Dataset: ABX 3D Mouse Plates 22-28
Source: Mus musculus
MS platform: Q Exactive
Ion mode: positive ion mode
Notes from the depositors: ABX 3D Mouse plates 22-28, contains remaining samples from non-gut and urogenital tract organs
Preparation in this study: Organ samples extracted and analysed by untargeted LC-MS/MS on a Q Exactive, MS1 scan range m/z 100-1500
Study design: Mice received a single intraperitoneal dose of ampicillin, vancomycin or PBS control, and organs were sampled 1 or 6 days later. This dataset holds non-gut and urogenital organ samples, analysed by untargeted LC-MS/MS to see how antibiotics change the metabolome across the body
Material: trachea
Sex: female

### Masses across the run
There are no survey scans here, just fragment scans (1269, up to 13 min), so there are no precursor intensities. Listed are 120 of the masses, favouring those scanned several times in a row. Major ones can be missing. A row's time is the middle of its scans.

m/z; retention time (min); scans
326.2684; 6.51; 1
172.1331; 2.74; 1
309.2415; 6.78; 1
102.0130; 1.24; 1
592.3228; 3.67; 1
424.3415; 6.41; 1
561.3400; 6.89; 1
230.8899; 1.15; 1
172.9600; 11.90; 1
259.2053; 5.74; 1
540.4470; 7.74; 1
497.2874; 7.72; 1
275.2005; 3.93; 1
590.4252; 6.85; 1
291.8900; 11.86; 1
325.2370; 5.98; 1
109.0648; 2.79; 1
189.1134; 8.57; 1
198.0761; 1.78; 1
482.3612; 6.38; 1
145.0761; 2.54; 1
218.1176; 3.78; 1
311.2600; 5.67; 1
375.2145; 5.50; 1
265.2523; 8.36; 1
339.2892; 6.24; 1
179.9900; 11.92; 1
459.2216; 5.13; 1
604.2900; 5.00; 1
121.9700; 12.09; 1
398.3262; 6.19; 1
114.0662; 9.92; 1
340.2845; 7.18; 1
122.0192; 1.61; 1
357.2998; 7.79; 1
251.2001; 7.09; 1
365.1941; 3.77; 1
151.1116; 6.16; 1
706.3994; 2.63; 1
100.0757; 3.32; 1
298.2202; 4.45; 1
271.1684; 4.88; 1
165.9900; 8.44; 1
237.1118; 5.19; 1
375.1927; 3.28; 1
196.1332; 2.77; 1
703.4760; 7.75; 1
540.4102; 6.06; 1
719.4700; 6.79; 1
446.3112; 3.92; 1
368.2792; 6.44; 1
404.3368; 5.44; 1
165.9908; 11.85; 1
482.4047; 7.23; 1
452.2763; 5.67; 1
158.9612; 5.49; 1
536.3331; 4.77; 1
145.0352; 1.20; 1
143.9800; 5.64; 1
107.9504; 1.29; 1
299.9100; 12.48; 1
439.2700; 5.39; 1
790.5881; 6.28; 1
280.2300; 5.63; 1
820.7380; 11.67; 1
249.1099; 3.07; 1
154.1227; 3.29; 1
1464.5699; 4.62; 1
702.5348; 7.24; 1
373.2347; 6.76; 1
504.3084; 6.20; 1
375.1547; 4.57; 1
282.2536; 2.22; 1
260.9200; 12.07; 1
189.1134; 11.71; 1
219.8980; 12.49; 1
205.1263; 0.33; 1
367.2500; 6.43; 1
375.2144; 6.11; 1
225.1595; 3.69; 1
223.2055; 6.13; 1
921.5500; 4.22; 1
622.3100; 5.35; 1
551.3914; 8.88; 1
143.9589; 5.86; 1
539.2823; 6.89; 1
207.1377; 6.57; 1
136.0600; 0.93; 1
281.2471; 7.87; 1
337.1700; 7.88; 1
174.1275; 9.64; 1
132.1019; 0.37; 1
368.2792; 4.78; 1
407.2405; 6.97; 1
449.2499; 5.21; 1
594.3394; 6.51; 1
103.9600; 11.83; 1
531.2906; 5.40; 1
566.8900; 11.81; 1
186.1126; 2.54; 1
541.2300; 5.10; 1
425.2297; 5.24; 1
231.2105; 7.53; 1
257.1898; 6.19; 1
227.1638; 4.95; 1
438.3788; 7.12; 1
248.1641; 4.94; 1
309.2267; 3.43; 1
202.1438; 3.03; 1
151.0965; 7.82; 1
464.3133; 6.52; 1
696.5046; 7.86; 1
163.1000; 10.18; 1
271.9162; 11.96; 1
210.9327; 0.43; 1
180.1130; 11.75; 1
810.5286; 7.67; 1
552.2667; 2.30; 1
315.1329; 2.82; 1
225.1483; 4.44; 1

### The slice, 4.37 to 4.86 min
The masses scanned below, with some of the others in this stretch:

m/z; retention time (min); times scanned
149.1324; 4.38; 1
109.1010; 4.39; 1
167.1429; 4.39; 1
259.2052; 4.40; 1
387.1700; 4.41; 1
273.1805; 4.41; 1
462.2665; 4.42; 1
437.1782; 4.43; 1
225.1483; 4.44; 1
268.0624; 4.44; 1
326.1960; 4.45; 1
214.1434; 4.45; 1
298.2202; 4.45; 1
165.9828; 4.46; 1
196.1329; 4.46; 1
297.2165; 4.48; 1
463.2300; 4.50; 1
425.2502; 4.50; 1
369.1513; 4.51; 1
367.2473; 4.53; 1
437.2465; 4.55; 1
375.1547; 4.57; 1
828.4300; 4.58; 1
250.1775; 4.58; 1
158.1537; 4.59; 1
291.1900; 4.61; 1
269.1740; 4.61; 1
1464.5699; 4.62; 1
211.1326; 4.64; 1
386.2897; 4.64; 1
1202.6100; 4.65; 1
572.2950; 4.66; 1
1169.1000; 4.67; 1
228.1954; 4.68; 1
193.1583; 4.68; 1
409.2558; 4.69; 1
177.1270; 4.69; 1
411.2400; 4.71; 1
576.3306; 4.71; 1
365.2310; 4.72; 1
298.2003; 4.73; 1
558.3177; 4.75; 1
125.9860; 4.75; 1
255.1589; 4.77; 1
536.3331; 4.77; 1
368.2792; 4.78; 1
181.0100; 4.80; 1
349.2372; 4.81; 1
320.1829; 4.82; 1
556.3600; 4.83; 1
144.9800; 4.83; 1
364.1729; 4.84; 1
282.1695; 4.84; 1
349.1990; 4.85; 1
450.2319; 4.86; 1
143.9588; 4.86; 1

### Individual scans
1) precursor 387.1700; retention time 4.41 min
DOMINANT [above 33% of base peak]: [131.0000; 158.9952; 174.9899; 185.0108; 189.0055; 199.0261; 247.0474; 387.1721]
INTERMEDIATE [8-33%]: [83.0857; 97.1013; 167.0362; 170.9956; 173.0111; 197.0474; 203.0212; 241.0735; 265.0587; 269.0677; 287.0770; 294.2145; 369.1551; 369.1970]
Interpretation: Low-mass fragments fit 97.1013 C7H13+, 83.0857 C6H11+.

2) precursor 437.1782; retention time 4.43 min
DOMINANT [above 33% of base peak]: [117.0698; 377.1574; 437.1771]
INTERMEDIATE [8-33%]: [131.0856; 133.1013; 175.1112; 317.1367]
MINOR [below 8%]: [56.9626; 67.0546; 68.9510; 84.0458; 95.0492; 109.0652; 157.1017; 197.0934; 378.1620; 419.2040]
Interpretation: Likely formula C20H30O9 ([M+Na]+, ion C20H30NaO9+).
Peak assignments: 437.1771 C20H30NaO9+ precursor; 377.1574 C18H26NaO7+ (C2H4O2 lost); 317.1367 C16H22NaO5+; 197.0934 C12H14NaO+; 175.1112 C12H15O+; 157.1017 C12H13+; 133.1013 C10H13+; 131.0856 C10H11+; 117.0698 C9H9+; 109.0652 C7H9O+; 95.0492 C6H7O+; 67.0546 C5H7+

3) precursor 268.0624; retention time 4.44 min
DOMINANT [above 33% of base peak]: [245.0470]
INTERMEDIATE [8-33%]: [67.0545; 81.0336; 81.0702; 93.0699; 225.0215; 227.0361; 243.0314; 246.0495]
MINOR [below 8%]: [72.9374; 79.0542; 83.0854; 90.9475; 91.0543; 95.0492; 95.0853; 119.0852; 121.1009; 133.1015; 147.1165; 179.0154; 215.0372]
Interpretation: Probably not a sample metabolite as such: iron adduct ion, FeC11H18NO3+.

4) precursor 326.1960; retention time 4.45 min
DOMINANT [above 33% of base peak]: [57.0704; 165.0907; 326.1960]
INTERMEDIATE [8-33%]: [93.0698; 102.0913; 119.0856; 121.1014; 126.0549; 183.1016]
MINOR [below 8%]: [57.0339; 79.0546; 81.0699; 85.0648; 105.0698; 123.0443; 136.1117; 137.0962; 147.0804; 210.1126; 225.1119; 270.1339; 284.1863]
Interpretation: The ion is C17H28NO5+.
Peak assignments: 326.1960 C17H28NO5+ precursor; 284.1863 C15H26NO4+ (C2H2O lost); 270.1339 C13H20NO5+ (C4H8 lost); 225.1119 C12H17O4+; 210.1126 C11H16NO3+; 183.1016 C10H15O3+; 165.0907 C10H13O2+; 147.0804 C10H11O+; 137.0962 C9H13O+; 136.1117 C9H14N+; 126.0549 C6H8NO2+; 123.0443 C7H7O2+; 121.1014 C9H13+; 119.0856 C9H11+; 105.0698 C8H9+; 102.0913 C5H12NO+; 93.0698 C7H9+; 85.0648 C5H9O+; 81.0699 C6H9+; 79.0546 C6H7+; 57.0704 C4H9+; 57.0339 C3H5O+

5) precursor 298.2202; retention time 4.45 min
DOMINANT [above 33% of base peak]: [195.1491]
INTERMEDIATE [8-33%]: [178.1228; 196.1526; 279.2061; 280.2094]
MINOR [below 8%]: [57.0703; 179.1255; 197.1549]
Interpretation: Tentative composition C16H29N2O3+. What was isolated is the M+1 isotope of that ion.

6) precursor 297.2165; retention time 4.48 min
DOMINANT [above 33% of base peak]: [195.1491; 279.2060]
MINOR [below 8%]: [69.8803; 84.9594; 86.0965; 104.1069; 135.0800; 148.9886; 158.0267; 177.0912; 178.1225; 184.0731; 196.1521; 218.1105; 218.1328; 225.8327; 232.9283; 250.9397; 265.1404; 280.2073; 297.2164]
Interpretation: Likely formula C16H28N2O3 ([M+H]+, ion C16H29N2O3+).
Peak assignments: 297.2164 C16H29N2O3+ precursor; 279.2060 C16H27N2O2+ (H2O lost); 195.1491 C11H19N2O+; 178.1225 C11H16NO+; 104.1069 C5H14NO+

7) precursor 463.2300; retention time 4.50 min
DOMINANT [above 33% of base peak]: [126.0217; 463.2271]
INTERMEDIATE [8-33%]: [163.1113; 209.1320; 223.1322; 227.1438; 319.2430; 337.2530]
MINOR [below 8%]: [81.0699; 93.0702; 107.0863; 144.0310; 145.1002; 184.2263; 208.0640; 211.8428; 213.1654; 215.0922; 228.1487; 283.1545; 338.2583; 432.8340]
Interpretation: Low-mass fragments fit 93.0702 C7H9+, 81.0699 C6H9+.

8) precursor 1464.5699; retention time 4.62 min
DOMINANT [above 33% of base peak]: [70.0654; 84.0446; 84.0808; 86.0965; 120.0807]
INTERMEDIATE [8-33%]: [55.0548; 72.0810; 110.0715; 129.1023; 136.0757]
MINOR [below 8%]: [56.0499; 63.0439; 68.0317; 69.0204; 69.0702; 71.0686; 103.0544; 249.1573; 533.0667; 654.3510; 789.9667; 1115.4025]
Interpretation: Low-mass fragments fit 136.0757 C8H10NO+, 129.1023 C6H13N2O+, 120.0807 C8H10N+, 110.0715 C5H8N3+, 103.0544 C8H7+, 86.0965 C5H12N+, 84.0808 C5H10N+, 84.0446 C4H6NO+, 72.0810 C4H10N+, 70.0654 C4H8N+, 69.0702 C5H9+, 63.0439 C2H7O2+, 56.0499 C3H6N+, 55.0548 C4H7+.

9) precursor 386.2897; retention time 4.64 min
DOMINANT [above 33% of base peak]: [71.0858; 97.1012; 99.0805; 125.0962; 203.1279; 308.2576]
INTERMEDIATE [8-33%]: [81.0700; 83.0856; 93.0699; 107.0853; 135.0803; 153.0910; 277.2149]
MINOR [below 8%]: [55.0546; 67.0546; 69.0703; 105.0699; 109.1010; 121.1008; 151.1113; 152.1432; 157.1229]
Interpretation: Tentative composition C21H40NO5+. This ion alone may not settle the call.
Peak assignments: 308.2576 C19H34NO2+ (C2H6O3 lost); 203.1279 C10H19O4+; 157.1229 C9H17O2+; 153.0910 C9H13O2+; 152.1432 C10H18N+; 151.1113 C10H15O+; 135.0803 C9H11O+; 125.0962 C8H13O+; 121.1008 C9H13+; 109.1010 C8H13+; 107.0853 C8H11+; 105.0699 C8H9+; 99.0805 C6H11O+; 97.1012 C7H13+; 93.0699 C7H9+; 83.0856 C6H11+; 81.0700 C6H9+; 71.0858 C5H11+; 69.0703 C5H9+; 67.0546 C5H7+; 55.0546 C4H7+

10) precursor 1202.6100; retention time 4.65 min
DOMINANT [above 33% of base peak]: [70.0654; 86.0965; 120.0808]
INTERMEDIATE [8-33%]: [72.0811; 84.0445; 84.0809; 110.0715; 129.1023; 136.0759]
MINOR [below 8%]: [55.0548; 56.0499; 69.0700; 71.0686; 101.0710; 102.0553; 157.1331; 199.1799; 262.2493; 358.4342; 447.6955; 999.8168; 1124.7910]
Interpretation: Low-mass fragments fit 136.0759 C8H10NO+, 129.1023 C6H13N2O+, 120.0808 C8H10N+, 110.0715 C5H8N3+, 101.0710 C4H9N2O+, 86.0965 C5H12N+, 84.0809 C5H10N+, 84.0445 C4H6NO+, 72.0811 C4H10N+, 70.0654 C4H8N+, 69.0700 C5H9+, 56.0499 C3H6N+.

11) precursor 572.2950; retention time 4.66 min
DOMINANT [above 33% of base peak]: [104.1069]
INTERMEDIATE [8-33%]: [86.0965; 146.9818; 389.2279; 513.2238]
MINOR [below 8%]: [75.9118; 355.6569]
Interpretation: Tentative composition C26H48NNaO9P+.
Peak assignments: 513.2238 C23H39NaO9P+ (C3H9N lost); 146.9818 C2H5NaO4P+; 104.1069 C5H14NO+; 86.0965 C5H12N+

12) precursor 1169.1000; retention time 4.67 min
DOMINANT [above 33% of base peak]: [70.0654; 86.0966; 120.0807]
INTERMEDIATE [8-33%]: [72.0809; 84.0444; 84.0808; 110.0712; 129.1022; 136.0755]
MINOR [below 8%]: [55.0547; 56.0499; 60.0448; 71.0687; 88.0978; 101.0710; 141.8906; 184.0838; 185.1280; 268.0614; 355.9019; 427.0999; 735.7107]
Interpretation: Low-mass fragments fit 136.0755 C8H10NO+, 129.1022 C6H13N2O+, 120.0807 C8H10N+, 110.0712 C5H8N3+, 86.0966 C5H12N+, 84.0808 C5H10N+, 84.0444 C4H6NO+, 72.0809 C4H10N+, 70.0654 C4H8N+, 60.0448 C2H6NO+, 56.0499 C3H6N+.

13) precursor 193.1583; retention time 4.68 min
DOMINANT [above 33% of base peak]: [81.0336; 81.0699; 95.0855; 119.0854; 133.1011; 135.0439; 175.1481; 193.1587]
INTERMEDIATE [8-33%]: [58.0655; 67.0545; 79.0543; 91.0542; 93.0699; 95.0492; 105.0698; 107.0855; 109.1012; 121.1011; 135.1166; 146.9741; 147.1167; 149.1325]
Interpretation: Likely formula C13H20O ([M+H]+, ion C13H21O+).
Peak assignments: 193.1587 C13H21O+ precursor; 175.1481 C13H19+ (H2O lost); 149.1325 C11H17+ (C2H4O lost); 147.1167 C11H15+ (C2H6O lost); 135.1166 C10H15+ (C3H6O lost); 133.1011 C10H13+ (C3H8O lost); 121.1011 C9H13+ (C4H8O lost); 119.0854 C9H11+ (C4H10O lost); 109.1012 C8H13+ (C5H8O lost); 107.0855 C8H11+ (C5H10O lost); 105.0698 C8H9+ (C5H12O lost); 95.0855 C7H11+ (C6H10O lost); 95.0492 C6H7O+ (C7H14 lost); 93.0699 C7H9+; 91.0542 C7H7+; 81.0699 C6H9+; 81.0336 C5H5O+; 79.0543 C6H7+; 67.0545 C5H7+

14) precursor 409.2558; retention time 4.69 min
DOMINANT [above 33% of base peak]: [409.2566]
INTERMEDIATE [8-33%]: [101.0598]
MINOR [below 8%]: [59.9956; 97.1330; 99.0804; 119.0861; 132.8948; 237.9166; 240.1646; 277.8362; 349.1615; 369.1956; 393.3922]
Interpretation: Low-mass fragments fit 119.0861 C9H11+, 101.0598 C5H9O2+, 99.0804 C6H11O+.

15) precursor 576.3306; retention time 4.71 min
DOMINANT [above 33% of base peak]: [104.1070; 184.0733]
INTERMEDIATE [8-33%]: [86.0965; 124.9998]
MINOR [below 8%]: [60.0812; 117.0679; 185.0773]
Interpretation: Likely formula C28H50NO9P ([M+H]+, ion C28H51NO9P+).
Peak assignments: 184.0733 C5H15NO4P+; 124.9998 C2H6O4P+; 104.1070 C5H14NO+; 86.0965 C5H12N+

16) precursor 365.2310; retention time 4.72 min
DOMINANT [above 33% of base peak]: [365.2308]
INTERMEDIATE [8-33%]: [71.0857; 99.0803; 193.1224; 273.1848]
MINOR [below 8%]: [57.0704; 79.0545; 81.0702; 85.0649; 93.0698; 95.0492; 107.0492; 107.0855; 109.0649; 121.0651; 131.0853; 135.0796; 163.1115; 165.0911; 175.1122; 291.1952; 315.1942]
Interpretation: Tentative composition C21H33O5+. This scan alone may not settle the call.
Peak assignments: 365.2308 C21H33O5+ precursor; 315.1942 C20H27O3+; 291.1952 C18H27O3+ (C3H6O2 lost); 273.1848 C18H25O2+ (C3H8O3 lost); 193.1224 C12H17O2+; 175.1122 C12H15O+; 165.0911 C10H13O2+; 163.1115 C11H15O+; 135.0796 C9H11O+; 131.0853 C10H11+; 121.0651 C8H9O+; 109.0649 C7H9O+; 107.0855 C8H11+; 107.0492 C7H7O+; 99.0803 C6H11O+; 95.0492 C6H7O+; 93.0698 C7H9+; 85.0649 C5H9O+; 81.0702 C6H9+; 79.0545 C6H7+; 71.0857 C5H11+; 57.0704 C4H9+

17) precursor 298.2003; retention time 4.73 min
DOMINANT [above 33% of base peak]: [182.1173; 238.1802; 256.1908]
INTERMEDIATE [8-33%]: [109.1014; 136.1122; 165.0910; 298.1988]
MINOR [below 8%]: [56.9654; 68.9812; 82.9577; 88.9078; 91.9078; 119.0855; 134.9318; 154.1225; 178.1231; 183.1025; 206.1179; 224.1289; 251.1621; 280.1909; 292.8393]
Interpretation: Tentative composition C16H28NO4+.
Peak assignments: 298.1988 C16H28NO4+ precursor; 280.1909 C16H26NO3+ (H2O lost); 256.1908 C14H26NO3+ (C2H2O lost); 238.1802 C14H24NO2+ (C2H4O2 lost); 224.1289 C12H18NO3+ (C4H10O lost); 183.1025 C10H15O3+; 182.1173 C10H16NO2+; 178.1231 C11H16NO+; 165.0910 C10H13O2+; 154.1225 C9H16NO+; 136.1122 C9H14N+; 119.0855 C9H11+; 109.1014 C8H13+

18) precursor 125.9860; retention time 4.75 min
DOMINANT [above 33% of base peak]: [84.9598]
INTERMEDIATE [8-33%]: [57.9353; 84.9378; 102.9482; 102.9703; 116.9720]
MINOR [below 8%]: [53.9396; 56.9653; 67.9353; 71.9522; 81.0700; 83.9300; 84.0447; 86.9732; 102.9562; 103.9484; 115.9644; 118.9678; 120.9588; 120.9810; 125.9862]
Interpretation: Likely inorganic or metal-containing ion.

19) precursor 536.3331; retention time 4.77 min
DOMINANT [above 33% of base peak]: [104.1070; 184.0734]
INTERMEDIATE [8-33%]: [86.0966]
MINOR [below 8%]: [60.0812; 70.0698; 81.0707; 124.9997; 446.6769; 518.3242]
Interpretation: Tentatively the lipid LPC 18:2;O (C26H50NO8P, [M+H]+).
Peak assignments: 518.3242 C26H49NO7P+ (H2O lost); 184.0734 C5H15NO4P+; 124.9997 C2H6O4P+; 104.1070 C5H14NO+; 86.0966 C5H12N+; 60.0812 C3H10N+

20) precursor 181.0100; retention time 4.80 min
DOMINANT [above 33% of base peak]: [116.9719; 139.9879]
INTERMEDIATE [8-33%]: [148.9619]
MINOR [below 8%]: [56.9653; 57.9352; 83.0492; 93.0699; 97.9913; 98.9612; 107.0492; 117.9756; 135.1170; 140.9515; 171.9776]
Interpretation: Likely inorganic or metal-containing ion.

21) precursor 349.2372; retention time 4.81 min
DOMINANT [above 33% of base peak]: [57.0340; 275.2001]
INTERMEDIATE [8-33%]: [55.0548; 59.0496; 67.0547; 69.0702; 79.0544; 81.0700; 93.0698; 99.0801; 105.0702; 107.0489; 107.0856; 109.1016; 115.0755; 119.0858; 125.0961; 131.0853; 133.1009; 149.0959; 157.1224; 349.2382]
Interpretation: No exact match. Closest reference: FA 18:3;O2 ([M+H-H2O]+ 293.2111), shifted by +56.0262 (+C3H4O). (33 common, 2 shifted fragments) Ion formula C21H33O4+. The scaffold is a hypothesis.
Peak assignments: 349.2382 C21H33O4+ precursor; 275.2001 C18H27O2+ (C3H6O2 lost); 149.0959 C10H13O+; 133.1009 C10H13+; 131.0853 C10H11+; 125.0961 C8H13O+; 119.0858 C9H11+; 109.1016 C8H13+; 107.0856 C8H11+; 107.0489 C7H7O+; 105.0702 C8H9+; 93.0698 C7H9+; 81.0700 C6H9+; 79.0544 C6H7+; 69.0702 C5H9+; 67.0547 C5H7+; 57.0340 C3H5O+; 55.0548 C4H7+

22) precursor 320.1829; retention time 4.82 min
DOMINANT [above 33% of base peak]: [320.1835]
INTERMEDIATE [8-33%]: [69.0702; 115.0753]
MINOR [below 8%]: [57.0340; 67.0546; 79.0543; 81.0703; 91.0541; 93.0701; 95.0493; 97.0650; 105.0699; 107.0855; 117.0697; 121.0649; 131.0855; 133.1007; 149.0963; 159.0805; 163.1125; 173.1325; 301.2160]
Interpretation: Tentative composition C16H27NNaO4+. This scan alone may not settle the call.
Peak assignments: 320.1835 C16H27NNaO4+ precursor; 173.1325 C13H17+; 163.1125 C11H15O+; 159.0805 C11H11O+; 149.0963 C10H13O+; 133.1007 C10H13+; 131.0855 C10H11+; 121.0649 C8H9O+; 117.0697 C9H9+; 115.0753 C6H11O2+; 107.0855 C8H11+; 105.0699 C8H9+; 97.0650 C6H9O+; 95.0493 C6H7O+; 93.0701 C7H9+; 91.0541 C7H7+; 81.0703 C6H9+; 79.0543 C6H7+; 69.0702 C5H9+; 67.0546 C5H7+; 57.0340 C3H5O+

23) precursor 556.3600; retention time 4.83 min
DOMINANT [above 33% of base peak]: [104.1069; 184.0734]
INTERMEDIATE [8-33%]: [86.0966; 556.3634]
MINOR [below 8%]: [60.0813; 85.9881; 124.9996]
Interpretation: Tentatively the lipid LPC 18:0;O2 (C26H54NO9P, [M+H]+).
Peak assignments: 556.3634 C26H55NO9P+ precursor; 184.0734 C5H15NO4P+; 124.9996 C2H6O4P+; 104.1069 C5H14NO+; 86.0966 C5H12N+; 60.0813 C3H10N+

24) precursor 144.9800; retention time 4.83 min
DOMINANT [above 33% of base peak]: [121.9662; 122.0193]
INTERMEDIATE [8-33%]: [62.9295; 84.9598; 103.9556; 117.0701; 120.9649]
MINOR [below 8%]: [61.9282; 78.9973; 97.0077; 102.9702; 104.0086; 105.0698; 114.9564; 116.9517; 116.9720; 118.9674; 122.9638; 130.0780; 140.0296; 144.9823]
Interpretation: Likely inorganic or metal-containing ion.

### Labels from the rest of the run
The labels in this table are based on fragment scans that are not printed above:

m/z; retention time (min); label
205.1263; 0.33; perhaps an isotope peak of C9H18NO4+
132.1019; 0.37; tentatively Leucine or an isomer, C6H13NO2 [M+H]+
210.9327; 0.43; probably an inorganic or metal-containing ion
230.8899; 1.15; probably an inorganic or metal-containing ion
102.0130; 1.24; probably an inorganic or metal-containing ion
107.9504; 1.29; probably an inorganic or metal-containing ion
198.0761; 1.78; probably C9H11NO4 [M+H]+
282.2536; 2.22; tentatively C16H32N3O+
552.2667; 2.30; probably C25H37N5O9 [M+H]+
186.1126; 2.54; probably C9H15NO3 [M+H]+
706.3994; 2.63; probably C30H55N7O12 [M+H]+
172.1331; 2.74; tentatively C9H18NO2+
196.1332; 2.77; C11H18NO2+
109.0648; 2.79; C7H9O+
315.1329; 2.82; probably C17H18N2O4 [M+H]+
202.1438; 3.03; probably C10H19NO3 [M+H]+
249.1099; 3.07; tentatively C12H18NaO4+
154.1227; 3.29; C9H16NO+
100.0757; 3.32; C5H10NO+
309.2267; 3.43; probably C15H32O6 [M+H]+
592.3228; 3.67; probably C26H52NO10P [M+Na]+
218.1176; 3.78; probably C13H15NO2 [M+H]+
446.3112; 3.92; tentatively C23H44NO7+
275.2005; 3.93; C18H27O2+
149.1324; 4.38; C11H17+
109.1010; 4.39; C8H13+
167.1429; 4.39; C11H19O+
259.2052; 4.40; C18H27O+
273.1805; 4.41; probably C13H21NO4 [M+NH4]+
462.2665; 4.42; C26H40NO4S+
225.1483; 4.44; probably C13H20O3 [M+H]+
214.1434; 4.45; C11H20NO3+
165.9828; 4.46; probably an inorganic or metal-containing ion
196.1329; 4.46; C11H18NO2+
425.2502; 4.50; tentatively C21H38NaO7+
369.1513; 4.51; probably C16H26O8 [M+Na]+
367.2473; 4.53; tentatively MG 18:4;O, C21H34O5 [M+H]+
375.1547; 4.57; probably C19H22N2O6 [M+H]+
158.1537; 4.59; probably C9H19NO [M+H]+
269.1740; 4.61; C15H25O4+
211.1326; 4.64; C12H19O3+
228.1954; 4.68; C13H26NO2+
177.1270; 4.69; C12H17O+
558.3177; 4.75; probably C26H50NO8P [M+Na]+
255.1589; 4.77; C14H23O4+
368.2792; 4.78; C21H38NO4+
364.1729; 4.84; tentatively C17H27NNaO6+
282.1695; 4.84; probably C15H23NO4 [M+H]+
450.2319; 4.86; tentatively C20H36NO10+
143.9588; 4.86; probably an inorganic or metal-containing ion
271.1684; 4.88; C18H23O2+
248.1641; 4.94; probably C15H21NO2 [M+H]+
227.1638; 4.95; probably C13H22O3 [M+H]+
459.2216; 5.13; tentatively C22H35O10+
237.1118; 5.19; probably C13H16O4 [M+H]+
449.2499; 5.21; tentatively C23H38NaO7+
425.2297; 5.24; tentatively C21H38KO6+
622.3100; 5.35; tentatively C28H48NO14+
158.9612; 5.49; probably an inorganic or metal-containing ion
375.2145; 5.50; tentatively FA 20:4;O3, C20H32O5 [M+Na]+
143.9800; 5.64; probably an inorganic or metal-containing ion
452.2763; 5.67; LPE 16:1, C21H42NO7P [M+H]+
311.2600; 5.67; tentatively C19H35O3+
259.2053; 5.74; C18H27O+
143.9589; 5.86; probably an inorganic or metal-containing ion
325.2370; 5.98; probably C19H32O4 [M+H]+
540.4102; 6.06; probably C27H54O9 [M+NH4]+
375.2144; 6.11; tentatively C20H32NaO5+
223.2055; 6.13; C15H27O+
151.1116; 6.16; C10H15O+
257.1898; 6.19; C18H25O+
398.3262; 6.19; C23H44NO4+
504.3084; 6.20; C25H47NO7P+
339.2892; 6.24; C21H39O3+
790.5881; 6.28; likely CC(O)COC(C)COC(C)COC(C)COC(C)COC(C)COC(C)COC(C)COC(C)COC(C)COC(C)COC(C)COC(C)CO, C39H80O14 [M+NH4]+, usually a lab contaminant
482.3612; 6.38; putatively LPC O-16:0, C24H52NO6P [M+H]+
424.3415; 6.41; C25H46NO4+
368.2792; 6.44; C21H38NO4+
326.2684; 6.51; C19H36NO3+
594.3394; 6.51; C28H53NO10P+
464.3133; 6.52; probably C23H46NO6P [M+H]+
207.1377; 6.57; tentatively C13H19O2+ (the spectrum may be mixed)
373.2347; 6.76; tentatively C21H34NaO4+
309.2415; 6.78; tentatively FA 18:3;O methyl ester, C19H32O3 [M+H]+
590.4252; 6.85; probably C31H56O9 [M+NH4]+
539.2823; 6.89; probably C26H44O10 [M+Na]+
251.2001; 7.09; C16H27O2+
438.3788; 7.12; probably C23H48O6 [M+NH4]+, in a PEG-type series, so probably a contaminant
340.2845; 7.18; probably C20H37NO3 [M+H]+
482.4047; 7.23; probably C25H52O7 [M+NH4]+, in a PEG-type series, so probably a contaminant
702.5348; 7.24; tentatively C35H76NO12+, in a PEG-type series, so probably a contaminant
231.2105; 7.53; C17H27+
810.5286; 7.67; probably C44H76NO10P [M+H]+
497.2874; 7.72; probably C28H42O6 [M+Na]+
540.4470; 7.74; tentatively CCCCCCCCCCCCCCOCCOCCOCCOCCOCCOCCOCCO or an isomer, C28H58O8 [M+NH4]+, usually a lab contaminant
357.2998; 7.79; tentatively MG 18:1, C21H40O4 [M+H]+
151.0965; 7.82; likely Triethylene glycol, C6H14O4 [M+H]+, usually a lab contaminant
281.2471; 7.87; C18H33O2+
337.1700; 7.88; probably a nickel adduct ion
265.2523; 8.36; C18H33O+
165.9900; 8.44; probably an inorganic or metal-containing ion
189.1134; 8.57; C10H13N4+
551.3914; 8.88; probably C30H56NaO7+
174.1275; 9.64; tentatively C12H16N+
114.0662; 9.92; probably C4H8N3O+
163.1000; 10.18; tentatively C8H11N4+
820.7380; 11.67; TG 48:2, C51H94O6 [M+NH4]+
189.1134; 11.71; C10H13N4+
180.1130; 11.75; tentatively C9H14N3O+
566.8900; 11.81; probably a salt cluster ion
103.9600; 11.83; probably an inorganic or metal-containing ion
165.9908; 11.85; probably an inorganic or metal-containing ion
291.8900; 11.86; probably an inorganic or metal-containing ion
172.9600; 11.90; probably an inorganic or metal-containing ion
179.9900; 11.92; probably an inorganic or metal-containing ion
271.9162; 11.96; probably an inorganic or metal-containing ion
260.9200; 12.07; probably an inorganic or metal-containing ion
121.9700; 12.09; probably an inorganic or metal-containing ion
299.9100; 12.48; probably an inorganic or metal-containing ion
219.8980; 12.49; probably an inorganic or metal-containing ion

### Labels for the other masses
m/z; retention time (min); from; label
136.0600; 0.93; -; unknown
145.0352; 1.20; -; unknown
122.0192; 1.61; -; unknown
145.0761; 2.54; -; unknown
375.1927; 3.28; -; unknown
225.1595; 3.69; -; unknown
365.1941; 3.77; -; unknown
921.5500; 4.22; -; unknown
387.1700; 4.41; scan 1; unknown
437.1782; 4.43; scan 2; probably C20H30O9 [M+Na]+
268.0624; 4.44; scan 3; probably an iron adduct ion
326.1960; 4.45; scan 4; C17H28NO5+
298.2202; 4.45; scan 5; perhaps an isotope peak of C16H29N2O3+
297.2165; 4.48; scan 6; probably C16H28N2O3 [M+H]+
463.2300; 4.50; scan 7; unknown
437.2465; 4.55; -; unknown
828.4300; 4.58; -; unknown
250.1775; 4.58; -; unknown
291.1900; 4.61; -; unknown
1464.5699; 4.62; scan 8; unknown
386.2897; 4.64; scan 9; tentatively C21H40NO5+
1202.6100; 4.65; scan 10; unknown
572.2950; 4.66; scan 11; tentatively C26H48NNaO9P+
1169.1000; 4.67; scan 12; unknown
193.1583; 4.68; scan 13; probably C13H20O [M+H]+
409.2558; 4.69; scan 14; unknown
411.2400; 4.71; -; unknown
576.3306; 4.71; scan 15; probably C28H50NO9P [M+H]+
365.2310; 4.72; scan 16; tentatively C21H33O5+
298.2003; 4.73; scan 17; tentatively C16H28NO4+
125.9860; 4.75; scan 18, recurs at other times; probably an inorganic or metal-containing ion (perhaps background, or a peak's tail)
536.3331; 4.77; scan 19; tentatively LPC 18:2;O, C26H50NO8P [M+H]+
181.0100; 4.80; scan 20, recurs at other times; probably an inorganic or metal-containing ion (perhaps background, or a peak's tail)
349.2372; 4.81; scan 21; C21H33O4+
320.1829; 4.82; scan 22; tentatively C16H27NNaO4+
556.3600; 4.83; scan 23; tentatively LPC 18:0;O2, C26H54NO9P [M+H]+
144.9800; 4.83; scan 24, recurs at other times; probably an inorganic or metal-containing ion (perhaps background, or a peak's tail)
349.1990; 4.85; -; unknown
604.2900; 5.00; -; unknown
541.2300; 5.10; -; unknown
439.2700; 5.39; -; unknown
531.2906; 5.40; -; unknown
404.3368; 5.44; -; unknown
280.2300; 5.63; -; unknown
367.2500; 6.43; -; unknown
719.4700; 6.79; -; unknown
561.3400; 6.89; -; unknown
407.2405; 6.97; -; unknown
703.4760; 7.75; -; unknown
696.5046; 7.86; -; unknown